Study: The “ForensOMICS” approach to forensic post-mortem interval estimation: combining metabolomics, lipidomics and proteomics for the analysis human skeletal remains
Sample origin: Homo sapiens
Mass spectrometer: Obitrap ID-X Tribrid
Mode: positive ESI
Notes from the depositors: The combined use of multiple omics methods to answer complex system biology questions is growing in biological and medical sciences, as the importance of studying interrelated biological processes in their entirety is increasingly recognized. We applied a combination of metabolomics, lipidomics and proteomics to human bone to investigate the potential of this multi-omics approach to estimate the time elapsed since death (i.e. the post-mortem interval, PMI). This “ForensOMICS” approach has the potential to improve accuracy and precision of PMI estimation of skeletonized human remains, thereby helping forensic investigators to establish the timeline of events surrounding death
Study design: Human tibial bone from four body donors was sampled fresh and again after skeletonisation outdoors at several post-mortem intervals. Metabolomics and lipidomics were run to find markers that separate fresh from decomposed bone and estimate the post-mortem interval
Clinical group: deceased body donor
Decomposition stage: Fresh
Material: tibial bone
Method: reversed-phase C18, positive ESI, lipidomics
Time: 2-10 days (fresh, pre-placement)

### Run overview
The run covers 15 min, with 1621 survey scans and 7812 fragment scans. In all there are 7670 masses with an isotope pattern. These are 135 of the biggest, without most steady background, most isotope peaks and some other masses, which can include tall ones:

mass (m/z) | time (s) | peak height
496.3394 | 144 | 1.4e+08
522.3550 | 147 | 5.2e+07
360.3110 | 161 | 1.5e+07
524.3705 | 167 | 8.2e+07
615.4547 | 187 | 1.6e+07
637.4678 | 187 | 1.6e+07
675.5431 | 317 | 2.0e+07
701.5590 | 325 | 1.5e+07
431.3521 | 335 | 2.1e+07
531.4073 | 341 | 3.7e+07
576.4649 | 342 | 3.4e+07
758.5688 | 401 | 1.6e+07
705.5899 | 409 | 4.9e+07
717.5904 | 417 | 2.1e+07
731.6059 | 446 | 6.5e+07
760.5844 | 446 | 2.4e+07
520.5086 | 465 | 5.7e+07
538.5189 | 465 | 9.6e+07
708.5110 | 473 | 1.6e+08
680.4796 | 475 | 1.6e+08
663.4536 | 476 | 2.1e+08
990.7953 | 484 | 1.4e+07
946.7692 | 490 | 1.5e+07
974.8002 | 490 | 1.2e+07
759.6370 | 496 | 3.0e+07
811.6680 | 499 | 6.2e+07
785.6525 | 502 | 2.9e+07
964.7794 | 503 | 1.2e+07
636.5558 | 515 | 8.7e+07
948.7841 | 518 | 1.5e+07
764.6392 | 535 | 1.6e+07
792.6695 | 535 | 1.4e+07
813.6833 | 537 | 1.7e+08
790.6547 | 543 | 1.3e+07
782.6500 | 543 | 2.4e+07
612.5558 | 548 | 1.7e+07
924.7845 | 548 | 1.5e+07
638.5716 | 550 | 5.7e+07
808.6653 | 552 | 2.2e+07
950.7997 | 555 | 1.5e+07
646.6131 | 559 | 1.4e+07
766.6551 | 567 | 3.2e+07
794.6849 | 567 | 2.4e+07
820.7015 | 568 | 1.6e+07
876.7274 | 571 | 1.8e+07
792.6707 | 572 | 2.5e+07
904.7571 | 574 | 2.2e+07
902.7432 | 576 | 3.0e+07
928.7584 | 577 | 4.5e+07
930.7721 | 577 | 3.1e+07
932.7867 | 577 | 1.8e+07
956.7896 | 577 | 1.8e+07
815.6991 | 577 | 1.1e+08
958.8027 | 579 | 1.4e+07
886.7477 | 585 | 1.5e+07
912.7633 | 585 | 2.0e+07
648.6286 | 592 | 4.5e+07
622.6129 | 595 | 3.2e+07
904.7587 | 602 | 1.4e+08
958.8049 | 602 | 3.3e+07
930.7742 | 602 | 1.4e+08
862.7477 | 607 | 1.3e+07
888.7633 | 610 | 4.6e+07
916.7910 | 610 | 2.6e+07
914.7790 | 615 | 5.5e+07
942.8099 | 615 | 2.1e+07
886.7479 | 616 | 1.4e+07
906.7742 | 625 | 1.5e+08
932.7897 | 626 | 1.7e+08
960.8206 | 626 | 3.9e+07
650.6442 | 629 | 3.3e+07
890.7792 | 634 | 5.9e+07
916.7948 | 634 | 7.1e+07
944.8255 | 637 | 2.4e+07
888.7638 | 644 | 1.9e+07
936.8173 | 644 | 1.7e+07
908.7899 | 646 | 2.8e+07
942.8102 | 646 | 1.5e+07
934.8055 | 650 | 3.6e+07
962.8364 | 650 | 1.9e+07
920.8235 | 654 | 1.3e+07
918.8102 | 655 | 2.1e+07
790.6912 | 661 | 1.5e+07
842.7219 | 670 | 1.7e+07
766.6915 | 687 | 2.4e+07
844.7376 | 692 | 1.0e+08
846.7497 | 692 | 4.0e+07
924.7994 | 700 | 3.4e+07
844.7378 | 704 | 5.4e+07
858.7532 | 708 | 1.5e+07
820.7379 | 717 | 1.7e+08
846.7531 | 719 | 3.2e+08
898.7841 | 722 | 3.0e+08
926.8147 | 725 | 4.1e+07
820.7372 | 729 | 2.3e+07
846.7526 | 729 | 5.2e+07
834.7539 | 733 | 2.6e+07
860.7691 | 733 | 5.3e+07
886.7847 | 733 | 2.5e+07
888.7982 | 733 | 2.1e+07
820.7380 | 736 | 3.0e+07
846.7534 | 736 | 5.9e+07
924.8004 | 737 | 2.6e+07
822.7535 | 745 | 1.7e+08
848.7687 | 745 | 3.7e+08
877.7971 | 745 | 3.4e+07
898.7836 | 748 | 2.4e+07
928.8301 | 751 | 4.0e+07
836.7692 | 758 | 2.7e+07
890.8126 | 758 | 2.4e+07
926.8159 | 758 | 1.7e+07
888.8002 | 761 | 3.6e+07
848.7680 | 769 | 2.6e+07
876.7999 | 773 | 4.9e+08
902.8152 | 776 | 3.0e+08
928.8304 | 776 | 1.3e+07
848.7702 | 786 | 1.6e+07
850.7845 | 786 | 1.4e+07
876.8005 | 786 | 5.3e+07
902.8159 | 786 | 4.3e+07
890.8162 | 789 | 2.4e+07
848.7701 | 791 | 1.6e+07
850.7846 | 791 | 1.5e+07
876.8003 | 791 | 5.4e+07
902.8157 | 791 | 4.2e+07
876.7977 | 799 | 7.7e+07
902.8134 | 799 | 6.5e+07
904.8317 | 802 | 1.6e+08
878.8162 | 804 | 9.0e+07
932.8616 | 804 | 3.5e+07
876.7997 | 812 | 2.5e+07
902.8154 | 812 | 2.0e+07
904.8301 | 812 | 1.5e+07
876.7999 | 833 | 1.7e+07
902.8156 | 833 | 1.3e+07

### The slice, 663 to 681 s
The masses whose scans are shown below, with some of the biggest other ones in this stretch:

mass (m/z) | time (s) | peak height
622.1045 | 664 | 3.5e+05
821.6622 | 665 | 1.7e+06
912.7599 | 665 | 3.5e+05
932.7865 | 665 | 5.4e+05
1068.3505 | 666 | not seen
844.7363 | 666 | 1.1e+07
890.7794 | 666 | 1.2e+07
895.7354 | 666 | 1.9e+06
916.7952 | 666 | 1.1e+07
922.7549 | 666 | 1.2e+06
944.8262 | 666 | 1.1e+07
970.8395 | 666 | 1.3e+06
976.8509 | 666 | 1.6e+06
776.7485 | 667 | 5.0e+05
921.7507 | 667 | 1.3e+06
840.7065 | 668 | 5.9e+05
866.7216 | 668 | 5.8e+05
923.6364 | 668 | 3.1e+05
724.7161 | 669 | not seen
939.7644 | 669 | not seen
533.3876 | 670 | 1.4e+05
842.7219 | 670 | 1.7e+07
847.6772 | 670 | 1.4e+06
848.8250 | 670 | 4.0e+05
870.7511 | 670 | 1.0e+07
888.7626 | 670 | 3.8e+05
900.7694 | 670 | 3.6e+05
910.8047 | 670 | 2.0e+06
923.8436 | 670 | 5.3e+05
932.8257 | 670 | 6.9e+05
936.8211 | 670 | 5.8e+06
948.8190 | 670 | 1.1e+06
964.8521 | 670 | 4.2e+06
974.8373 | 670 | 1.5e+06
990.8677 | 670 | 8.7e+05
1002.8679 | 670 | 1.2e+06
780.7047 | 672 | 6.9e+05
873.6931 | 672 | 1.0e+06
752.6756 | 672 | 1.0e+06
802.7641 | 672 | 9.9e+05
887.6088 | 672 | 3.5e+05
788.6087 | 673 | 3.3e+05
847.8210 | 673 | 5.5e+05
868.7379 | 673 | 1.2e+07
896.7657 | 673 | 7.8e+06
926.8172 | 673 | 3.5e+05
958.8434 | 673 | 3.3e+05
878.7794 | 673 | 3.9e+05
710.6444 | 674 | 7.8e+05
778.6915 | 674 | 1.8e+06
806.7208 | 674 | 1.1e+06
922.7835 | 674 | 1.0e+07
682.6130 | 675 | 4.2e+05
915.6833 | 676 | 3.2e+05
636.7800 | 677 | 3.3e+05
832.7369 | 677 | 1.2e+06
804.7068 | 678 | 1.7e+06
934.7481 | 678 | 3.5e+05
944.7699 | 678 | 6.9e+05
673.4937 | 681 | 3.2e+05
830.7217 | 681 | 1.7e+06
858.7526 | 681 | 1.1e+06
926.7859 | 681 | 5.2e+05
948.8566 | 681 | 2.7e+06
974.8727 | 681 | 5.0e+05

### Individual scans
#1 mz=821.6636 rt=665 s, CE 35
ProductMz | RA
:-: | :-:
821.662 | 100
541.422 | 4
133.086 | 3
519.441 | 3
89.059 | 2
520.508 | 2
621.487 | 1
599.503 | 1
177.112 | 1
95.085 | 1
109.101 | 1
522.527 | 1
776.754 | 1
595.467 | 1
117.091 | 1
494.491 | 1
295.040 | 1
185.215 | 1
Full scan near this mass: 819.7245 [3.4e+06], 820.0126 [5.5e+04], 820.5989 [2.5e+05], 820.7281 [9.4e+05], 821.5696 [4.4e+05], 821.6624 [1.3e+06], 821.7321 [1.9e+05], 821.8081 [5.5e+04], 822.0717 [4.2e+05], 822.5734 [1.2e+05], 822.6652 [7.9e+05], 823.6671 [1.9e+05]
Best ion formula, uncertain: C51H90NaO6+.
Annotated peaks:
- m/z 821.662 C51H90NaO6+ precursor
- m/z 599.503 C39H67O4+
- m/z 595.467 C37H64NaO4+
- m/z 519.441 C33H59O4+
- m/z 117.091 C6H13O2+
- m/z 109.101 C8H13+
- m/z 95.085 C7H11+

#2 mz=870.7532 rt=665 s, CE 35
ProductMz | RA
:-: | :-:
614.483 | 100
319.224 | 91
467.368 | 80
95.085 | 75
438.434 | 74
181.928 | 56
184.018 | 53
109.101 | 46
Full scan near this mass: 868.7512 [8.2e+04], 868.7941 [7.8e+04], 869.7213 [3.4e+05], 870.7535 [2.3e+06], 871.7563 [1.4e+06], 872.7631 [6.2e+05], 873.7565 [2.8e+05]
Best ion formula, uncertain: C55H100NO6+.

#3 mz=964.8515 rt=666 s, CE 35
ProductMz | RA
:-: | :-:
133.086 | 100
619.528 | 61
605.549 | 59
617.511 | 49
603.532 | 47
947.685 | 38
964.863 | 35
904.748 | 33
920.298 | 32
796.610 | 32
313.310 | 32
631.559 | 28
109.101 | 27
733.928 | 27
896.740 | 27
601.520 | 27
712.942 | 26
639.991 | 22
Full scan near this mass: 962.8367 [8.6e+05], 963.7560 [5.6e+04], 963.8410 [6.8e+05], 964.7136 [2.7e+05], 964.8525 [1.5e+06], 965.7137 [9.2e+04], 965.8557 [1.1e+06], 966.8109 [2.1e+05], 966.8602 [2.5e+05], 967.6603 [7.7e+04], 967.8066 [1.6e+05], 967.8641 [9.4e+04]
Low-mass fragments fit 133.086 C6H13O3+, 109.101 C8H13+. Commonly read as 133.086 (polyethylene glycol unit), though other structures fit.

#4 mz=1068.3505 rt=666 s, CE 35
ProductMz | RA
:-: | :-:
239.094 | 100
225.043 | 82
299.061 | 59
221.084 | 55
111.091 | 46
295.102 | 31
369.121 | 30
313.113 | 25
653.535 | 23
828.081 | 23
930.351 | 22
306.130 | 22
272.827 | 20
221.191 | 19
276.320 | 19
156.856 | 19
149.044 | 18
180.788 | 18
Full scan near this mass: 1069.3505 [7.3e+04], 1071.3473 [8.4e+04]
Likely siloxane background ion. This scan alone may not settle the call. (p = 0.93)

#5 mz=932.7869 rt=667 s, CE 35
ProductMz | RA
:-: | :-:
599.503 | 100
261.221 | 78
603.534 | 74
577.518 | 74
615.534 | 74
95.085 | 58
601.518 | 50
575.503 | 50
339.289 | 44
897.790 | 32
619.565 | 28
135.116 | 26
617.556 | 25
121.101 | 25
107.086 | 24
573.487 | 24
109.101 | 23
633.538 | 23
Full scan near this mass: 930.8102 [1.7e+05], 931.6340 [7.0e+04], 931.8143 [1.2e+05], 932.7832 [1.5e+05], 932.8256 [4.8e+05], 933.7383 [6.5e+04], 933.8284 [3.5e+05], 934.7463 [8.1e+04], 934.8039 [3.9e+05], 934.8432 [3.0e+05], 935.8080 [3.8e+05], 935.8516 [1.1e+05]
Best ion formula, uncertain: C55H107NNaO8+. Another ion of the same compound would help confirm this. (p = 0.78) The spectrum may be mixed.
Annotated peaks:
- m/z 619.565 C40H75O4+
- m/z 603.534 C39H71O4+
- m/z 577.518 C37H69O4+
- m/z 575.503 C37H67O4+
- m/z 339.289 C21H39O3+
- m/z 261.221 C18H29O+
- m/z 135.116 C10H15+
- m/z 121.101 C9H13+
- m/z 109.101 C8H13+
- m/z 107.086 C8H11+
- m/z 95.085 C7H11+

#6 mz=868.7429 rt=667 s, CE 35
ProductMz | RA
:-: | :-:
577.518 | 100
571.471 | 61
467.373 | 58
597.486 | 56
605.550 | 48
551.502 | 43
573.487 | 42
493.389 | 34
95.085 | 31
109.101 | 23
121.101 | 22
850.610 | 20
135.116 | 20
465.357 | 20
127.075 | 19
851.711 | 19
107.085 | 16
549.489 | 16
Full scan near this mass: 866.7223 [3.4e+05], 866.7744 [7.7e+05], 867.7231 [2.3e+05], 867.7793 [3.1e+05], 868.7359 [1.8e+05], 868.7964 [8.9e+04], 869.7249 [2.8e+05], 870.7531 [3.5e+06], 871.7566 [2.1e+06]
Best ion formula, uncertain: C55H98NO6+.
Annotated peaks:
- m/z 851.711 C55H95O6+ loss of NH3
- m/z 605.550 C39H73O4+
- m/z 597.486 C39H65O4+
- m/z 577.518 C37H69O4+
- m/z 573.487 C37H65O4+
- m/z 571.471 C37H63O4+
- m/z 551.502 C35H67O4+
- m/z 549.489 C38H63NO+•
- m/z 493.389 C30H53O5+
- m/z 467.373 C28H51O5+
- m/z 465.357 C28H49O5+
- m/z 135.116 C10H15+
- m/z 127.075 C7H11O2+
- m/z 121.101 C9H13+
- m/z 109.101 C8H13+
- m/z 107.085 C8H11+
- m/z 95.085 C7H11+

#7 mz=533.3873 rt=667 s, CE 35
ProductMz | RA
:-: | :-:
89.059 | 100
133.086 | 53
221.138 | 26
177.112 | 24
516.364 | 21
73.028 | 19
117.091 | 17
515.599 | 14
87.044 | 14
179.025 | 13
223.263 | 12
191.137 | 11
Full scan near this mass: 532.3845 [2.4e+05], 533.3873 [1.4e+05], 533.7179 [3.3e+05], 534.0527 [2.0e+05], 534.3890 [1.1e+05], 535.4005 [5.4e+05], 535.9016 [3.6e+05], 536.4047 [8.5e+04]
Low-mass fragments fit 133.086 C6H13O3+, 117.091 C6H13O2+, 89.059 C4H9O2+, 87.044 C4H7O2+, 73.028 C3H5O2+. Commonly read as 133.086 (polyethylene glycol unit), 89.059 (polyethylene glycol unit), though other structures fit. The spectrum may be mixed.

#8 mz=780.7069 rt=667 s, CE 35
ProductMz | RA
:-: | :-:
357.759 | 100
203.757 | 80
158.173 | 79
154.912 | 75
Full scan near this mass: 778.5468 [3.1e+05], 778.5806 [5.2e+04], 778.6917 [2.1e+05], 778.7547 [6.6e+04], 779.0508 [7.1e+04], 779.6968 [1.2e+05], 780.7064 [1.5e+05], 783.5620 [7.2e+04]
Best ion formula, uncertain: C48H94NO6+. This scan alone may not settle the call. Some main peaks are unassigned, so the spectrum may be mixed.

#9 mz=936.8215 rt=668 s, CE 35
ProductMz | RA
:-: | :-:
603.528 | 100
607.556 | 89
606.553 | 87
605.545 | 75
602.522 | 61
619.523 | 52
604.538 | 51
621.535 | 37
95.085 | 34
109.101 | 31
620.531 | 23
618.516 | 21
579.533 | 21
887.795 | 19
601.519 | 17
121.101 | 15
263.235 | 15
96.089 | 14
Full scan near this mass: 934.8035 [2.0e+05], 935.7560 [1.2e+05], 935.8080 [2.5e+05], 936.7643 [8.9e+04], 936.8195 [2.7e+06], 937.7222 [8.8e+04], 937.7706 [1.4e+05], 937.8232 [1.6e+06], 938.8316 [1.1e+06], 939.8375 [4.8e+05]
Best ion formula, uncertain: C57H110NO8+.

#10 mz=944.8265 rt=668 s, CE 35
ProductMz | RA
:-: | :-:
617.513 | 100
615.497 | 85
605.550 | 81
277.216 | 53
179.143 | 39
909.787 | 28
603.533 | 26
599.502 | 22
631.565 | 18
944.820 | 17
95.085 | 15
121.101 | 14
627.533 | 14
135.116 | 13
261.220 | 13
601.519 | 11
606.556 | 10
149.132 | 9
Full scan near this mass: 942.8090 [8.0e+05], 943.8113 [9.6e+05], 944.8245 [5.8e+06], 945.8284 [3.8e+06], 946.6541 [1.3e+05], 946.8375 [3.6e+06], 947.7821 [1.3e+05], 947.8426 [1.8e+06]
Best ion formula, uncertain: C59H110NO7+.
Annotated peaks:
- m/z 944.820 C59H110NO7+ precursor
- m/z 909.787 C59H105O6+ loss of H2O + NH3
- m/z 631.565 C41H75O4+
- m/z 627.533 C41H71O4+
- m/z 617.513 C39H69O5+
- m/z 615.497 C39H67O5+
- m/z 605.550 C39H73O4+
- m/z 603.533 C39H71O4+
- m/z 601.519 C39H69O4+
- m/z 599.502 C39H67O4+
- m/z 277.216 C18H29O2+
- m/z 261.220 C18H29O+
- m/z 179.143 C12H19O+
- m/z 149.132 C11H17+
- m/z 135.116 C10H15+
- m/z 121.101 C9H13+
- m/z 95.085 C7H11+

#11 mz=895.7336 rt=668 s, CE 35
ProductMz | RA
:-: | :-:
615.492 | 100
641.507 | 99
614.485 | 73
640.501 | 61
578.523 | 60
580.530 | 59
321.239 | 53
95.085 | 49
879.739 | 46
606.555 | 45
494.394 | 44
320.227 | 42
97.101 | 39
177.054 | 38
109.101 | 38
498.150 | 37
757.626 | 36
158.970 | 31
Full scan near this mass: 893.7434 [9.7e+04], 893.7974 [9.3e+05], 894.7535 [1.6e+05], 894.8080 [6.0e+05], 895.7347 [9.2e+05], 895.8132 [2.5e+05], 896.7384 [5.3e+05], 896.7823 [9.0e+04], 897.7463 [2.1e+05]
Best ion formula, uncertain: C55H100NaO7+. This scan alone may not settle the call. (p = 0.83).
Annotated peaks:
- m/z 640.501 C39H69NaO5+•
- m/z 614.485 C37H67NaO5+•
- m/z 321.239 C18H34NaO3+
- m/z 177.054 C10H9O3+
- m/z 109.101 C8H13+
- m/z 97.101 C7H13+
- m/z 95.085 C7H11+

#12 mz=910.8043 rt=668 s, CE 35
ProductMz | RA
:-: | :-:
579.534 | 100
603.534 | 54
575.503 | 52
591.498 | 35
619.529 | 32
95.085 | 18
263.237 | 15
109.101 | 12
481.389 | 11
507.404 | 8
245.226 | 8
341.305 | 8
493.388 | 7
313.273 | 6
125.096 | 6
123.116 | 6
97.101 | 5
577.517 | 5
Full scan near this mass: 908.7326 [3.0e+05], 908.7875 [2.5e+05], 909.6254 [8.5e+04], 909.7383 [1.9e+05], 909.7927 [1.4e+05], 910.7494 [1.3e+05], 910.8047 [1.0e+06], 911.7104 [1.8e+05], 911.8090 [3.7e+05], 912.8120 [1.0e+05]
Best ion formula, uncertain: C55H108NO8+.

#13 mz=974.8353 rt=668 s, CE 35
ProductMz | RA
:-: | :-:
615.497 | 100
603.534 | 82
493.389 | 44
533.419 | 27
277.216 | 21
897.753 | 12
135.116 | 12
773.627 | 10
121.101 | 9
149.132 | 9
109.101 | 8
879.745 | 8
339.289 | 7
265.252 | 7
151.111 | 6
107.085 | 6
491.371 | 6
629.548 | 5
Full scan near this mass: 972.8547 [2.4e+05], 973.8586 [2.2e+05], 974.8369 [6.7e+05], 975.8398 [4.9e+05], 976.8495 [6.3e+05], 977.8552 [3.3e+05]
Ion C60H112NO8+, likely [M+NH4]+ of C60H108O8; structure open. (p = 0.80).
Annotated peaks:
- m/z 897.753 C57H101O7+
- m/z 773.627 C48H85O7+
- m/z 629.548 C41H73O4+
- m/z 615.497 C39H67O5+
- m/z 603.534 C39H71O4+
- m/z 493.389 C30H53O5+
- m/z 491.371 C30H51O5+
- m/z 339.289 C21H39O3+
- m/z 277.216 C18H29O2+
- m/z 265.252 C18H33O+
- m/z 151.111 C10H15O+
- m/z 149.132 C11H17+
- m/z 135.116 C10H15+
- m/z 121.101 C9H13+
- m/z 109.101 C8H13+
- m/z 107.085 C8H11+
Ranked candidates for C60H108O8 [M+NH4]+:
- Anhydrosorbitol trioleate, CCCCCCCCC=CCCCCCCCC(=O)OCC(OC(=O)CCCCCCCC=CCCCCCCCC)C1OCC(O)C1OC(=O)CCCCCCCC=CCCCCCCCC 11%
- none of these 89%

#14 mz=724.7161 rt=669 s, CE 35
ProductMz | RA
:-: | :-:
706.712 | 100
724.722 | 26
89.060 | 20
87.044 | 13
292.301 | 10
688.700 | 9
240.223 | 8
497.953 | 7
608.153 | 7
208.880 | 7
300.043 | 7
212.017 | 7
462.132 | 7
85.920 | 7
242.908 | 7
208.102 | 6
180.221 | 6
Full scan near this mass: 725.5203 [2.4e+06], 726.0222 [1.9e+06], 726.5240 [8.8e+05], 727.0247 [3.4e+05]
Best ion formula, uncertain: C46H94NO4+.

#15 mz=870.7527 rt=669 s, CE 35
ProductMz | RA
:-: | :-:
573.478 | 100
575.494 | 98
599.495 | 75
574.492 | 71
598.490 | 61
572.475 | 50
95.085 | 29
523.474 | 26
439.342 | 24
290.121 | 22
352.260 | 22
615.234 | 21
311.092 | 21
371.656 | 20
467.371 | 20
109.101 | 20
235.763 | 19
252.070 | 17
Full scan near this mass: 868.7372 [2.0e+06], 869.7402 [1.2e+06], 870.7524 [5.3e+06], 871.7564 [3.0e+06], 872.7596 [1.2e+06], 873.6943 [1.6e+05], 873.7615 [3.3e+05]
Best ion formula, uncertain: C55H100NO6+.

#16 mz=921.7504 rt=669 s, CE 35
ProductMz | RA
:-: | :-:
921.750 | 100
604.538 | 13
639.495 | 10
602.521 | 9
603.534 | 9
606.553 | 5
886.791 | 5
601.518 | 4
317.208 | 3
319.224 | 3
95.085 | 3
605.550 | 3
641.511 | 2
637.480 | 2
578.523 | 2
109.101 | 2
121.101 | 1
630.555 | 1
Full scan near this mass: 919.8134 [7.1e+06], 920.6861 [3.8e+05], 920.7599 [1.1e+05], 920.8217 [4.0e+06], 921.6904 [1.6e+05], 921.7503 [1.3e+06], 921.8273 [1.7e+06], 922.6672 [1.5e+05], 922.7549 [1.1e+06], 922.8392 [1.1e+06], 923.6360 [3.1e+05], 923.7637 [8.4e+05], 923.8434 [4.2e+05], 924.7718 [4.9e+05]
Best ion formula, uncertain: C57H102NaO7+. The spectrum may be mixed.
Annotated peaks:
- m/z 921.750 C57H102NaO7+ precursor
- m/z 637.480 C39H66NaO5+
- m/z 605.550 C39H73O4+
- m/z 603.534 C39H71O4+
- m/z 601.518 C39H69O4+
- m/z 319.224 C18H32NaO3+
- m/z 317.208 C18H30NaO3+
- m/z 121.101 C9H13+
- m/z 109.101 C8H13+
- m/z 95.085 C7H11+

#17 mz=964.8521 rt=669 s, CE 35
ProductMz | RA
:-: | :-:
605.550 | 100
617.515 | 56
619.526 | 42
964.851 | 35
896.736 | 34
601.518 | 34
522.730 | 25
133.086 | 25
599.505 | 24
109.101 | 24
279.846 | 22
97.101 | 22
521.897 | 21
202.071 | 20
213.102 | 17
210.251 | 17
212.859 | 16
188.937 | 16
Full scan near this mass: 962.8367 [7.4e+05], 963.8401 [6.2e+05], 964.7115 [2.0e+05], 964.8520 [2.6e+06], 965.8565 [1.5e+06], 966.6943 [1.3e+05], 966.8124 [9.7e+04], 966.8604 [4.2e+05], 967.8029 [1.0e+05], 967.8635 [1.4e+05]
Low-mass fragments fit 133.086 C6H13O3+, 109.101 C8H13+, 97.101 C7H13+. Commonly read as 133.086 (polyethylene glycol unit), though other structures fit.

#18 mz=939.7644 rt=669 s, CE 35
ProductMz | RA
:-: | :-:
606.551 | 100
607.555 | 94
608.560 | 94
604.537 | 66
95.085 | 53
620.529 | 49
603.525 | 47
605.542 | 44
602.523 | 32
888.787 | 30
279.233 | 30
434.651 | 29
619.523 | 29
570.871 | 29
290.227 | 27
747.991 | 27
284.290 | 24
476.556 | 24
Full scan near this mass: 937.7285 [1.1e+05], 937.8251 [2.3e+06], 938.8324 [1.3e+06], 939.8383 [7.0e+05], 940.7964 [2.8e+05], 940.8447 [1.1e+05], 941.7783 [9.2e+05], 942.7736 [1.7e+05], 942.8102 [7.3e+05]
Best ion formula, uncertain: C57H104NaO8+. Another ion of the same compound would help confirm this.

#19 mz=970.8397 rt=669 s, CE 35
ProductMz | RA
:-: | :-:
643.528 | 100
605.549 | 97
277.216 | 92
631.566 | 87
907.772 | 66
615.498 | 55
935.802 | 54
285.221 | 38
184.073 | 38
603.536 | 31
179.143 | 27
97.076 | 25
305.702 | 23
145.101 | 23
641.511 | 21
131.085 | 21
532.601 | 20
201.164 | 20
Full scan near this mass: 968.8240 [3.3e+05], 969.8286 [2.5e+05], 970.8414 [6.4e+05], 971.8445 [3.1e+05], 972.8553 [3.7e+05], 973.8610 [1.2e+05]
Neutral losses: H2O + NH3 to 935.802. Low-mass fragments fit 145.101 C11H13+, 131.085 C10H11+, 97.076 C5H9N2+.

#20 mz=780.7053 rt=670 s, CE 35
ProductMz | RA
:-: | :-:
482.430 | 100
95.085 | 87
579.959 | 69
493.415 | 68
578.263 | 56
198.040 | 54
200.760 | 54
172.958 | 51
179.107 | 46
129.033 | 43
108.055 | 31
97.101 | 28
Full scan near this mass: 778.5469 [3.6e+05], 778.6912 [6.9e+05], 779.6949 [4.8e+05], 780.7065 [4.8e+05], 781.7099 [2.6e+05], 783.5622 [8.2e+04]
Best ion formula, uncertain: C48H94NO6+. This scan alone may not settle the call.

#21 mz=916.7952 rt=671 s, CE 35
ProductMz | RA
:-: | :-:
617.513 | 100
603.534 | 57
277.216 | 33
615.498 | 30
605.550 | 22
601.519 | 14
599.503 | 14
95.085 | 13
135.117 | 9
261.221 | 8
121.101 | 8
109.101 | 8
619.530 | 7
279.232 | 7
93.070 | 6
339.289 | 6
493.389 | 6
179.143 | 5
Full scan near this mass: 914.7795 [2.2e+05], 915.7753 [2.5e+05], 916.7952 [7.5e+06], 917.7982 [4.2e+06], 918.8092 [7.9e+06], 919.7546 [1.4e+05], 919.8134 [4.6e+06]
Best ion formula, uncertain: C57H106NO7+.
Annotated peaks:
- m/z 619.530 C39H71O5+
- m/z 617.513 C39H69O5+
- m/z 615.498 C39H67O5+
- m/z 605.550 C39H73O4+
- m/z 603.534 C39H71O4+
- m/z 601.519 C39H69O4+
- m/z 599.503 C39H67O4+
- m/z 493.389 C30H53O5+
- m/z 339.289 C21H39O3+
- m/z 279.232 C18H31O2+
- m/z 277.216 C18H29O2+
- m/z 261.221 C18H29O+
- m/z 179.143 C12H19O+
- m/z 135.117 C10H15+
- m/z 121.101 C9H13+
- m/z 109.101 C8H13+
- m/z 95.085 C7H11+
- m/z 93.070 C7H9+

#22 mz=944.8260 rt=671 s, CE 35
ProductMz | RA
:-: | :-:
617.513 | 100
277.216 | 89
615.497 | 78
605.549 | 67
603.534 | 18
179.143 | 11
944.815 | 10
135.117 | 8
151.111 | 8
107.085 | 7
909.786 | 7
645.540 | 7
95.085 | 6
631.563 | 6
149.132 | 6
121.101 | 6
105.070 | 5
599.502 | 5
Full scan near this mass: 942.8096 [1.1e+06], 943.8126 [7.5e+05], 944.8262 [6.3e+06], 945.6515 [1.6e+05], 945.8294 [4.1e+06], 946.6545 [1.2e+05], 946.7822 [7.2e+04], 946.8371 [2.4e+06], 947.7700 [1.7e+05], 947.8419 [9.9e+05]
Best ion formula, uncertain: C59H110NO7+.
Annotated peaks:
- m/z 944.815 C59H110NO7+ precursor
- m/z 909.786 C59H105O6+ loss of H2O + NH3
- m/z 631.563 C41H75O4+
- m/z 617.513 C39H69O5+
- m/z 615.497 C39H67O5+
- m/z 605.549 C39H73O4+
- m/z 603.534 C39H71O4+
- m/z 599.502 C39H67O4+
- m/z 277.216 C18H29O2+
- m/z 179.143 C12H19O+
- m/z 151.111 C10H15O+
- m/z 149.132 C11H17+
- m/z 135.117 C10H15+
- m/z 121.101 C9H13+
- m/z 107.085 C8H11+
- m/z 105.070 C8H9+
- m/z 95.085 C7H11+

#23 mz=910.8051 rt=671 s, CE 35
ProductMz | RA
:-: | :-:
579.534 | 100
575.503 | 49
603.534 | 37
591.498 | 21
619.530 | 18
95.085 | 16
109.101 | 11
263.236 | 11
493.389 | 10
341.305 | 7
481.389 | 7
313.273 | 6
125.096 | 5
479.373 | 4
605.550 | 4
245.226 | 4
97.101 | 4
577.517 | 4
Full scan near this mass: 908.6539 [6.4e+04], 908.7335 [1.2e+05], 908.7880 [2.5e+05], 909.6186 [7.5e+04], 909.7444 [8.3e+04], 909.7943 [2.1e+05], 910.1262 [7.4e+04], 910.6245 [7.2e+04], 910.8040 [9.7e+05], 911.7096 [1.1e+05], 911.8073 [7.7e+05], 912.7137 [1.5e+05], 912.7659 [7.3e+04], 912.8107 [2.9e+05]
Best ion formula, uncertain: C55H108NO8+.
Annotated peaks:
- m/z 579.534 C37H71O4+
- m/z 493.389 C30H53O5+
- m/z 481.389 C29H53O5+
- m/z 479.373 C29H51O5+
- m/z 341.305 C21H41O3+
- m/z 313.273 C19H37O3+
- m/z 263.236 C18H31O+
- m/z 125.096 C8H13O+
- m/z 109.101 C8H13+
- m/z 95.085 C7H11+

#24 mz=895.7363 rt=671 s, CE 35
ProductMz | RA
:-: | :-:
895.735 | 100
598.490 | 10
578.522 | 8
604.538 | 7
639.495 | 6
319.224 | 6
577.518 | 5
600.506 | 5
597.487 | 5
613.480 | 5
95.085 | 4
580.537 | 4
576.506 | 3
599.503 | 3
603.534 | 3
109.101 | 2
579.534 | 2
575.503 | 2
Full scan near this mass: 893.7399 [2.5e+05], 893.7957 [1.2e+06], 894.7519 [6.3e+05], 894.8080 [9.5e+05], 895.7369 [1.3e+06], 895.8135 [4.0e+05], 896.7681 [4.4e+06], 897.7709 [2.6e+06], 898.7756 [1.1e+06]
Best ion formula, uncertain: C55H100NaO7+.
Annotated peaks:
- m/z 895.735 C55H100NaO7+ precursor
- m/z 639.495 C39H68NaO5+
- m/z 603.534 C39H71O4+
- m/z 599.503 C39H67O4+
- m/z 598.490 C37H67NaO4+•
- m/z 597.487 C39H65O4+
- m/z 579.534 C37H71O4+
- m/z 577.518 C37H69O4+
- m/z 575.503 C37H67O4+
- m/z 319.224 C18H32NaO3+
- m/z 109.101 C8H13+
- m/z 95.085 C7H11+

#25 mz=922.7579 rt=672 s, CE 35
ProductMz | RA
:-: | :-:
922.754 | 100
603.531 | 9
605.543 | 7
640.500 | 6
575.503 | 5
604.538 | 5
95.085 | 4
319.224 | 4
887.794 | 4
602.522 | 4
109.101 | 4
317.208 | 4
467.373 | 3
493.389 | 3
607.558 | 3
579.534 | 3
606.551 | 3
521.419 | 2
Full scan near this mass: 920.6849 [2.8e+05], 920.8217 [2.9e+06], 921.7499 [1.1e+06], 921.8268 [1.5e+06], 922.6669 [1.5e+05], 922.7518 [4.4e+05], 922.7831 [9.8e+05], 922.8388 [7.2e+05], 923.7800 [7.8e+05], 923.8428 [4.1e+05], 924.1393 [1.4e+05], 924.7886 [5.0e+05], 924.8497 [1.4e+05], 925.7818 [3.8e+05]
Low-mass fragments fit 109.101 C8H13+, 95.085 C7H11+. The spectrum may be mixed.

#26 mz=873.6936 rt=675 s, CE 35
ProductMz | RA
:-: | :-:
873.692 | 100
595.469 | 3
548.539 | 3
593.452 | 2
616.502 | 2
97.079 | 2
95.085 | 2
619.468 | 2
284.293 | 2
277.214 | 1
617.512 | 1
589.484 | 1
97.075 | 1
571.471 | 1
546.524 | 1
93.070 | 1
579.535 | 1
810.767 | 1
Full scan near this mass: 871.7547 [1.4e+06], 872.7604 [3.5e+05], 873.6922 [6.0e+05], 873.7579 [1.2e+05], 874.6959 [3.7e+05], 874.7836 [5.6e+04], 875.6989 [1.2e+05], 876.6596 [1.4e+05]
Best ion formula, uncertain: C55H94NaO6+.
Annotated peaks:
- m/z 873.692 C55H94NaO6+ precursor
- m/z 619.468 C39H64NaO4+
- m/z 593.452 C37H62NaO4+
- m/z 579.535 C37H71O4+
- m/z 571.471 C37H63O4+
- m/z 277.214 C16H30NaO2+
- m/z 95.085 C7H11+
- m/z 93.070 C7H9+

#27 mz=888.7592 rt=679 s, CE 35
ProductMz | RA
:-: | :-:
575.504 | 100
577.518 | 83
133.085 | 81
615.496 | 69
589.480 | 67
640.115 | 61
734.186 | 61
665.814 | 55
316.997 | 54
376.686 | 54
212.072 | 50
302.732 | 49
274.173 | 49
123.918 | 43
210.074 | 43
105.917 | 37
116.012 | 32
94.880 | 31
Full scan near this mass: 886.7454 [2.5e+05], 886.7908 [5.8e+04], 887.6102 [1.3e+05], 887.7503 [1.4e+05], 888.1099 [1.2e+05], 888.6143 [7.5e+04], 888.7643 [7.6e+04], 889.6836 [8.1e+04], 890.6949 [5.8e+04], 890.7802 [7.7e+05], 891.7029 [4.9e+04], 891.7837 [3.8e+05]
Best ion formula, uncertain: C53H103NNaO7+. Another ion of the same compound would help confirm this. The spectrum may be mixed.

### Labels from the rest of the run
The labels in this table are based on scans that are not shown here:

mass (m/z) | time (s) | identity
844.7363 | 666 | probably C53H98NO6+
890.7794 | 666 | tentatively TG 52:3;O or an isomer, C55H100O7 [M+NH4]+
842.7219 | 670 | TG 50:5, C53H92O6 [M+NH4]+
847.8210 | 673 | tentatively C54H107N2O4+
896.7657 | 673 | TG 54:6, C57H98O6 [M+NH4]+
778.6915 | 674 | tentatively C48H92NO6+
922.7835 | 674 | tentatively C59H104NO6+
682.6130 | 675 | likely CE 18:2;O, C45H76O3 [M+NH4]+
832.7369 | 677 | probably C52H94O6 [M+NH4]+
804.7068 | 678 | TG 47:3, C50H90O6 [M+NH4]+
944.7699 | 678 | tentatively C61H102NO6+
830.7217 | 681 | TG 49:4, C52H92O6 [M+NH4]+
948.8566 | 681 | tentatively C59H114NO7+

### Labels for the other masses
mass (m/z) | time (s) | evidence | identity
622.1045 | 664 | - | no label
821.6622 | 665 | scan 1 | tentatively C51H90NaO6+
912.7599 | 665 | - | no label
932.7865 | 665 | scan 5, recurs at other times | tentatively C55H107NNaO8+ (the spectrum may be mixed) (perhaps background, or a peak's tail)
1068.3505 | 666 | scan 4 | probably a siloxane background ion (not in the survey scan, so doubtful)
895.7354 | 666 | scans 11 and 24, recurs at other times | tentatively C55H100NaO7+ (perhaps background, or a peak's tail)
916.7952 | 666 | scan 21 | tentatively C57H106NO7+
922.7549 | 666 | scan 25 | no label
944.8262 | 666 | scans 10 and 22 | tentatively C59H110NO7+
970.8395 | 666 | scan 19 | no label
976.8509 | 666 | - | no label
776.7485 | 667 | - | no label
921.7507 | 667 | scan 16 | tentatively C57H102NaO7+ (the spectrum may be mixed)
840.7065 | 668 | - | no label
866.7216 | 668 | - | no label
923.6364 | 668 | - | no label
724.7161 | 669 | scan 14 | tentatively C46H94NO4+ (not in the survey scan, so doubtful)
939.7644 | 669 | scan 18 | tentatively C57H104NaO8+ (not in the survey scan, so doubtful)
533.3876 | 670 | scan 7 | no label
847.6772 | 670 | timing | probably [M+Na]+ of the molecule that gives 842.7219 (TG 50:5)
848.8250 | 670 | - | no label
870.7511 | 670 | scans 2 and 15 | tentatively C55H100NO6+
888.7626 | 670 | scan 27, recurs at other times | tentatively C53H103NNaO7+ (the spectrum may be mixed) (perhaps background, or a peak's tail)
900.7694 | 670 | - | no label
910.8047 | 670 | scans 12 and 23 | tentatively C55H108NO8+
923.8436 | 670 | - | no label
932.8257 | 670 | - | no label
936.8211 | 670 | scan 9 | tentatively C57H110NO8+
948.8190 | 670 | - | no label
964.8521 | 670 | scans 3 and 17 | no label
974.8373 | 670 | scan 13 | probably C60H108O8 [M+NH4]+
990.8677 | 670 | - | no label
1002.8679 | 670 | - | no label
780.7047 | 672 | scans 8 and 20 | tentatively C48H94NO6+ (the spectrum may be mixed)
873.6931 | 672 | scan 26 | tentatively C55H94NaO6+
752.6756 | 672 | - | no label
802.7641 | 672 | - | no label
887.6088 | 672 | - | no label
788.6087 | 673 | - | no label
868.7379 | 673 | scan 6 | tentatively C55H98NO6+
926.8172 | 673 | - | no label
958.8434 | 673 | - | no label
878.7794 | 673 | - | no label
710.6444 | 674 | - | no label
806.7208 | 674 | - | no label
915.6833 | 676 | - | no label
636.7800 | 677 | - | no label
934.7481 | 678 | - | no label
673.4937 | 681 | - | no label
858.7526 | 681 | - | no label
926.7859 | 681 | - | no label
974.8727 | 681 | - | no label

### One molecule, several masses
- At 670 s, 2 masses probably come from one molecule, TG 50:5 (C53H92O6): 842.7219 [M+NH4]+ and 847.6772 [M+Na]+.